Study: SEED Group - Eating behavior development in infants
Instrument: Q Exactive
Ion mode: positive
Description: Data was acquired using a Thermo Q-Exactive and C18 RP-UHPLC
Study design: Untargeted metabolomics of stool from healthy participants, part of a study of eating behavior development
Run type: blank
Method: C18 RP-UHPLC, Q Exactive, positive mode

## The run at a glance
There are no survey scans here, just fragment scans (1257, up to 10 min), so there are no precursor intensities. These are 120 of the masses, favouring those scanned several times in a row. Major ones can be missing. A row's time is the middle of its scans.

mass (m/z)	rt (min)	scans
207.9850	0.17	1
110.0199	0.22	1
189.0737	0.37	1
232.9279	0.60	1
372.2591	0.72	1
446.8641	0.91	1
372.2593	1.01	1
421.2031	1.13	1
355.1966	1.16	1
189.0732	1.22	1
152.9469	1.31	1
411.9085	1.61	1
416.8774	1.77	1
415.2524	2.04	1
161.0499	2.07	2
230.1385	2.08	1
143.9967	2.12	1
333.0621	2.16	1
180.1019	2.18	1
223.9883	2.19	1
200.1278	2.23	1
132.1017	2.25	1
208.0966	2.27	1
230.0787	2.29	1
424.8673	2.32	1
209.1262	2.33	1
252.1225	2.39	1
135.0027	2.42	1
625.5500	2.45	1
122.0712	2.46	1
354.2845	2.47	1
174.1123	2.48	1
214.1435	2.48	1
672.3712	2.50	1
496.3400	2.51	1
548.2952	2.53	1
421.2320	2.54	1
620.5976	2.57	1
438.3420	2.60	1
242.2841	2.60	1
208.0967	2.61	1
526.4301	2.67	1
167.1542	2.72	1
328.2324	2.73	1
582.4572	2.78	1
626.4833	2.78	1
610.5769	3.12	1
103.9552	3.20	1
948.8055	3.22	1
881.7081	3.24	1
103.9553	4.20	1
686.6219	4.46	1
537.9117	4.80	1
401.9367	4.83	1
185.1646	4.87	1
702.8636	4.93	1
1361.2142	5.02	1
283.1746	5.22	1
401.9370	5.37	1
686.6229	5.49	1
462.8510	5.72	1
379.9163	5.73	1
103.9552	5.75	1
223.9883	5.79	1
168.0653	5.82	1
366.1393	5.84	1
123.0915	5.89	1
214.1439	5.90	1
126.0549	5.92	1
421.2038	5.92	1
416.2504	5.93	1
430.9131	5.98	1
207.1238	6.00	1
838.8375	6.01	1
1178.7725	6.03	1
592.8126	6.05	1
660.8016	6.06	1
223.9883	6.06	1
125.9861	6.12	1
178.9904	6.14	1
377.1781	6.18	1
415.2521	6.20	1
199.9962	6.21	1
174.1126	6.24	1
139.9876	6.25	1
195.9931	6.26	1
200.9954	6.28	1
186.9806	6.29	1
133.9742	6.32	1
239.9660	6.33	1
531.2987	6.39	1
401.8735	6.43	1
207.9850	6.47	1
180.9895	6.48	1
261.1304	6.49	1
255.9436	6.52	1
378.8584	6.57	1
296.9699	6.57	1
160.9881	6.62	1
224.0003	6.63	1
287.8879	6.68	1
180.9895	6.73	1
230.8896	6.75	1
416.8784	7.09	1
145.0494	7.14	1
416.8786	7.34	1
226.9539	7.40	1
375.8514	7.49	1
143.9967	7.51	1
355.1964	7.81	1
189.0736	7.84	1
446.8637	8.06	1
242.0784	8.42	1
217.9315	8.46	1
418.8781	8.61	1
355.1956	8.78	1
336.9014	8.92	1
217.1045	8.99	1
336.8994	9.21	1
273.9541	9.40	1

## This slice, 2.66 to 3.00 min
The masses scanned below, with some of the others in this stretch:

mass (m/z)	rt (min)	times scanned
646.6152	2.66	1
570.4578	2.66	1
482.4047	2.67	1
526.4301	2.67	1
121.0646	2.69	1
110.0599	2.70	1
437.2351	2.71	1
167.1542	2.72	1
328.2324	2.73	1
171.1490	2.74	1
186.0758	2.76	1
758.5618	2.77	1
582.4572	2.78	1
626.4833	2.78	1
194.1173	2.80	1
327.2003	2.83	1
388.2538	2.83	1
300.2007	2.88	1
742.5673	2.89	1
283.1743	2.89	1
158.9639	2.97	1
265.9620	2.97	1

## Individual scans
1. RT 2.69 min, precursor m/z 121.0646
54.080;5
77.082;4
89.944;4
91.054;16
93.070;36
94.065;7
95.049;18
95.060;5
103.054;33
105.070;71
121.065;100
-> Composition C8H9O+; not identified further. Estimated probability 1.00.
Peak assignments:
  91.054 C7H7+ loss of CH2O
  93.070 C7H9+ loss of CO
  95.049 C6H7O+ loss of C2H2
  103.054 C8H7+ loss of H2O
  121.065 C8H9O+ (precursor)

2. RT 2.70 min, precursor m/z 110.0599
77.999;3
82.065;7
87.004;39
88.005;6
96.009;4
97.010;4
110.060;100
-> Composition C6H8NO+; not identified further. This scan alone may not settle the call.

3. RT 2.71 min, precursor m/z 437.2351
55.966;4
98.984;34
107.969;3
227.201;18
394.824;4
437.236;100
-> Likely Nonaethylene glycol, OCCOCCOCCOCCOCCOCCOCCOCCOCCO (C18H38O10, [M+Na]+). Estimated probability 0.78. Likely class: Organooxygen compounds. This ion alone may not settle the call.
Peak assignments:
  227.201 C14H27O2+
  437.236 C18H38NaO10+ (precursor)

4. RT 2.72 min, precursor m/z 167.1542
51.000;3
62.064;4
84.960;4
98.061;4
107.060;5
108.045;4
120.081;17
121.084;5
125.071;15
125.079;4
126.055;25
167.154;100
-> Tentative composition C10H19N2+.

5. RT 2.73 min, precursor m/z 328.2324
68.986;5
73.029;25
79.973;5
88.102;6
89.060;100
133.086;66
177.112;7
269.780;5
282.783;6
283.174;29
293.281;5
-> C14H34NO7+; most likely C14H30O7 as [M+NH4]+. No structure assigned. Estimated probability 0.87.
Peak assignments:
  73.029 C3H5O2+
  89.060 C4H9O2+
  133.086 C6H13O3+
  177.112 C8H17O4+
  283.174 C12H27O7+ loss of C2H7N
Candidates for C14H30O7 [M+NH4]+, with the chance of each:
  CCOCCOCCOCCOCCOCCOCCO 0.36
  something else 0.64

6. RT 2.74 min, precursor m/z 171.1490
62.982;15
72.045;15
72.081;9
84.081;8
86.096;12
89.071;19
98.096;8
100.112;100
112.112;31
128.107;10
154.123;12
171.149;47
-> C9H19N2O+; most likely C9H18N2O as [M+H]+. No structure assigned. Estimated probability 0.77.
Peak assignments:
  72.045 C3H6NO+ loss of C6H13N
  72.081 C4H10N+ loss of C5H9NO
  84.081 C5H10N+ loss of C4H9NO
  86.096 C5H12N+ loss of C4H7NO
  89.071 C3H9N2O+ loss of C6H10
  98.096 C6H12N+ loss of C3H7NO
  100.112 C6H14N+ loss of C3H5NO
  112.112 C7H14N+ loss of C2H5NO
  128.107 C7H14NO+ loss of C2H5N
  154.123 C9H16NO+ loss of NH3
  171.149 C9H19N2O+ (precursor)

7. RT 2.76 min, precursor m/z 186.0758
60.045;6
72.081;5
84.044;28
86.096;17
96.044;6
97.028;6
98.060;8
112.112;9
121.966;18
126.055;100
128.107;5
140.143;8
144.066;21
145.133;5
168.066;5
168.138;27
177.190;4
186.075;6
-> Composition C8H12NO4+; not identified further. Estimated probability 1.00.
Peak assignments:
  60.045 C2H6NO+ loss of C6H6O3
  72.081 C4H10N+ loss of C4H2O4
  84.044 C4H6NO+ loss of C4H6O3
  86.096 C5H12N+ loss of C3O4
  96.044 C5H6NO+ loss of C3H6O3
  97.028 C5H5O2+ loss of C3H7NO2
  98.060 C5H8NO+ loss of C3H4O3
  126.055 C6H8NO2+ loss of C2H4O2
  144.066 C6H10NO3+ loss of C2H2O
  168.066 C8H10NO3+ loss of H2O
  186.075 C8H12NO4+ (precursor)

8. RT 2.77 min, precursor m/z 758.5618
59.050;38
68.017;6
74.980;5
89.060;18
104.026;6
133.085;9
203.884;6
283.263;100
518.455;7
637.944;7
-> C38H80NO13+; most likely C38H76O13 as [M+NH4]+. No structure assigned. Estimated probability 0.87.
Peak assignments:
  59.050 C3H7O+
  89.060 C4H9O2+
  133.085 C6H13O3+
  283.263 C18H35O2+
Candidates for C38H76O13 [M+NH4]+, with the chance of each:
  CCCCCCCCCCCCCCCC(=O)OCCOCCOCCOCCOCCOCCOCCOCCOCCOCCOCCO 0.60
  something else 0.40

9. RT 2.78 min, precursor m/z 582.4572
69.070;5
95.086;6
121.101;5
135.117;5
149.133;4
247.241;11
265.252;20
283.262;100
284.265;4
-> Tentative composition C30H64NO9+. Estimated probability 0.51.
Peak assignments:
  69.070 C5H9+
  95.086 C7H11+
  121.101 C9H13+
  135.117 C10H15+
  149.133 C11H17+
  247.241 C18H31+
  265.252 C18H33O+
  283.262 C18H35O2+

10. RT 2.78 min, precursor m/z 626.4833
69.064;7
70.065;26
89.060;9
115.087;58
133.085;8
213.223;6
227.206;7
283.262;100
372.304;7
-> Tentative composition C32H68NO10+. Estimated probability 0.89.
Peak assignments:
  89.060 C4H9O2+
  133.085 C6H13O3+
  283.262 C18H35O2+

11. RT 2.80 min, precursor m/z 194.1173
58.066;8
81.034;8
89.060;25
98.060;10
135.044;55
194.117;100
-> C11H16NO2+; most likely C11H15NO2 as [M+H]+. No structure assigned. Estimated probability 0.93.
Peak assignments:
  58.066 C3H8N+ loss of C8H8O2
  81.034 C5H5O+ loss of C6H11NO
  98.060 C5H8NO+ loss of C6H8O
  135.044 C8H7O2+ loss of C3H9N
  194.117 C11H16NO2+ (precursor)
Candidates for C11H15NO2 [M+H]+, with the chance of each:
  1,3-Benzodioxolylbutanamine, CCC(N)Cc1ccc2c(c1)OCO2 0.08
  CNC(C)Cc1cccc(C(=O)O)c1 (in silico) 0.04
  something else 0.88

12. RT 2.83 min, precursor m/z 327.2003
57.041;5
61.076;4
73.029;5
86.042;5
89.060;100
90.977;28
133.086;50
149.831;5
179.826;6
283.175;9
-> Tentatively heptaethylene glycol, OCCOCCOCCOCCOCCOCCOCCO (C14H30O8, [M+H]+). Estimated probability 0.58. Likely class: Organooxygen compounds.
Peak assignments:
  73.029 C3H5O2+
  89.060 C4H9O2+
  133.086 C6H13O3+ loss of C8H18O5
  283.175 C12H27O7+ loss of C2H4O
Candidates for C14H30O8 [M+H]+, with the chance of each:
  heptaethylene glycol, OCCOCCOCCOCCOCCOCCOCCO 0.58
  something else 0.42

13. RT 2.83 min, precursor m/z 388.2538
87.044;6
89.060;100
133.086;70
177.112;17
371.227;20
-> [M+NH4]+ of C16H34O9: Octaethylene glycol, OCCOCCOCCOCCOCCOCCOCCOCCO. Estimated probability 0.90. Likely class: Organooxygen compounds.
Peak assignments:
  87.044 C4H7O2+
  89.060 C4H9O2+ (piece *CCOCCO)
  133.086 C6H13O3+ (piece *CCOCCOCCO)
  177.112 C8H17O4+ (piece *CCOCCOCCOCCO)
  371.227 C16H35O9+ loss of NH3
Candidates for C16H34O9 [M+NH4]+, with the chance of each:
  Octaethylene glycol, OCCOCCOCCOCCOCCOCCOCCOCCO 0.90
  something else 0.10

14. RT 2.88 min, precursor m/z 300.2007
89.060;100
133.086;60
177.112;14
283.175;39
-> [M+NH4]+ of C12H26O7: Hexaethylene glycol, OCCOCCOCCOCCOCCOCCO. Estimated probability 0.95. Likely class: Organooxygen compounds.
Peak assignments:
  89.060 C4H9O2+ (piece *CCOCCO)
  133.086 C6H13O3+ (piece *CCOCCOCCO)
  283.175 C12H27O7+ loss of NH3
Candidates for C12H26O7 [M+NH4]+, with the chance of each:
  Hexaethylene glycol, OCCOCCOCCOCCOCCOCCO 0.95
  something else 0.05

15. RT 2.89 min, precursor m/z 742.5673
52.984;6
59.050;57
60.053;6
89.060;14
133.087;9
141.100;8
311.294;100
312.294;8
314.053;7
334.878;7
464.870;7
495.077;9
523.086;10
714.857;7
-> Tentatively CCCCCCCCCCCCCCCCCC(=O)OCCOCCOCCOCCOCCOCCOCCOCCOCCOCCO or a related isomer (C38H76O12, [M+NH4]+). Estimated probability 0.63. Likely class: Fatty Acyls. This scan alone may not settle the call.
Peak assignments:
  59.050 C3H7O+
  89.060 C4H9O2+
  133.087 C6H13O3+
  311.294 C20H39O2+

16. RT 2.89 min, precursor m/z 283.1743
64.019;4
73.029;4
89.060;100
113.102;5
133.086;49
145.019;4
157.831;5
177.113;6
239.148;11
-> [M+H]+ of C12H26O7; probably Hexaethylene glycol, OCCOCCOCCOCCOCCOCCO or a near isomer. Estimated probability 0.84.
Peak assignments:
  73.029 C3H5O2+
  89.060 C4H9O2+ loss of C8H18O5
  133.086 C6H13O3+ loss of C6H14O4
  177.113 C8H17O4+ loss of C4H10O3
  239.148 C10H23O6+ loss of C2H4O
Candidates for C12H26O7 [M+H]+, with the chance of each:
  Hexaethylene glycol, OCCOCCOCCOCCOCCOCCO 0.43
  something else 0.57

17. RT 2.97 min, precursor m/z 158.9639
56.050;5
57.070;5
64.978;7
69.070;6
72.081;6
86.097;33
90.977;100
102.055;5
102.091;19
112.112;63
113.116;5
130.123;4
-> Not annotated.

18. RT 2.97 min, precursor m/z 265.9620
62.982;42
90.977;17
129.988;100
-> Reads as inorganic or metal-containing ion. Estimated probability 0.80.

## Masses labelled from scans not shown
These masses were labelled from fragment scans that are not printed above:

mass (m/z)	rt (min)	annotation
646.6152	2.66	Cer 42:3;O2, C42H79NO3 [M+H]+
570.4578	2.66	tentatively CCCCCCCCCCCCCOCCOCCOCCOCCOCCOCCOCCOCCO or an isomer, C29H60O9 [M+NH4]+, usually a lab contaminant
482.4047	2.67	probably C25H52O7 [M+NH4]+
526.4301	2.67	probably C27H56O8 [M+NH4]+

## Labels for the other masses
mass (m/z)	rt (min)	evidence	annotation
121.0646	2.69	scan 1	C8H9O+
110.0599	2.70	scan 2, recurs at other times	probably C6H8NO+ (perhaps background, or a peak's tail)
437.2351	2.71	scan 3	likely Nonaethylene glycol, C18H38O10 [M+Na]+, usually a lab contaminant
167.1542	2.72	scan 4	tentatively C10H19N2+
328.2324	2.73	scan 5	probably C14H30O7 [M+NH4]+
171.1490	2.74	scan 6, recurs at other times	probably C9H18N2O [M+H]+ (perhaps background, or a peak's tail)
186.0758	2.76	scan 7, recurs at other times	C8H12NO4+ (perhaps background, or a peak's tail)
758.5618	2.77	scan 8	probably C38H76O13 [M+NH4]+
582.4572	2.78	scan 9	tentatively C30H64NO9+
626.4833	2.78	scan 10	tentatively C32H68NO10+
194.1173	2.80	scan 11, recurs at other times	probably C11H15NO2 [M+H]+ (perhaps background, or a peak's tail)
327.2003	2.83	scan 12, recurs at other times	tentatively heptaethylene glycol, C14H30O8 [M+H]+, usually a lab contaminant (perhaps background, or a peak's tail)
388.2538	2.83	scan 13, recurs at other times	Octaethylene glycol, C16H34O9 [M+NH4]+, usually a lab contaminant (perhaps background, or a peak's tail)
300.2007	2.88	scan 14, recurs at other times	Hexaethylene glycol, C12H26O7 [M+NH4]+, usually a lab contaminant (perhaps background, or a peak's tail)
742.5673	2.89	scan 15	tentatively CCCCCCCCCCCCCCCCCC(=O)OCCOCCOCCOCCOCCOCCOCCOCCOCCOCCO or an isomer, C38H76O12 [M+NH4]+, usually a lab contaminant
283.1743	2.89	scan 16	likely Hexaethylene glycol or an isomer, C12H26O7 [M+H]+, usually a lab contaminant
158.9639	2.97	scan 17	unlabelled
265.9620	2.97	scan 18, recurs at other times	probably an inorganic or metal-containing ion (perhaps background, or a peak's tail)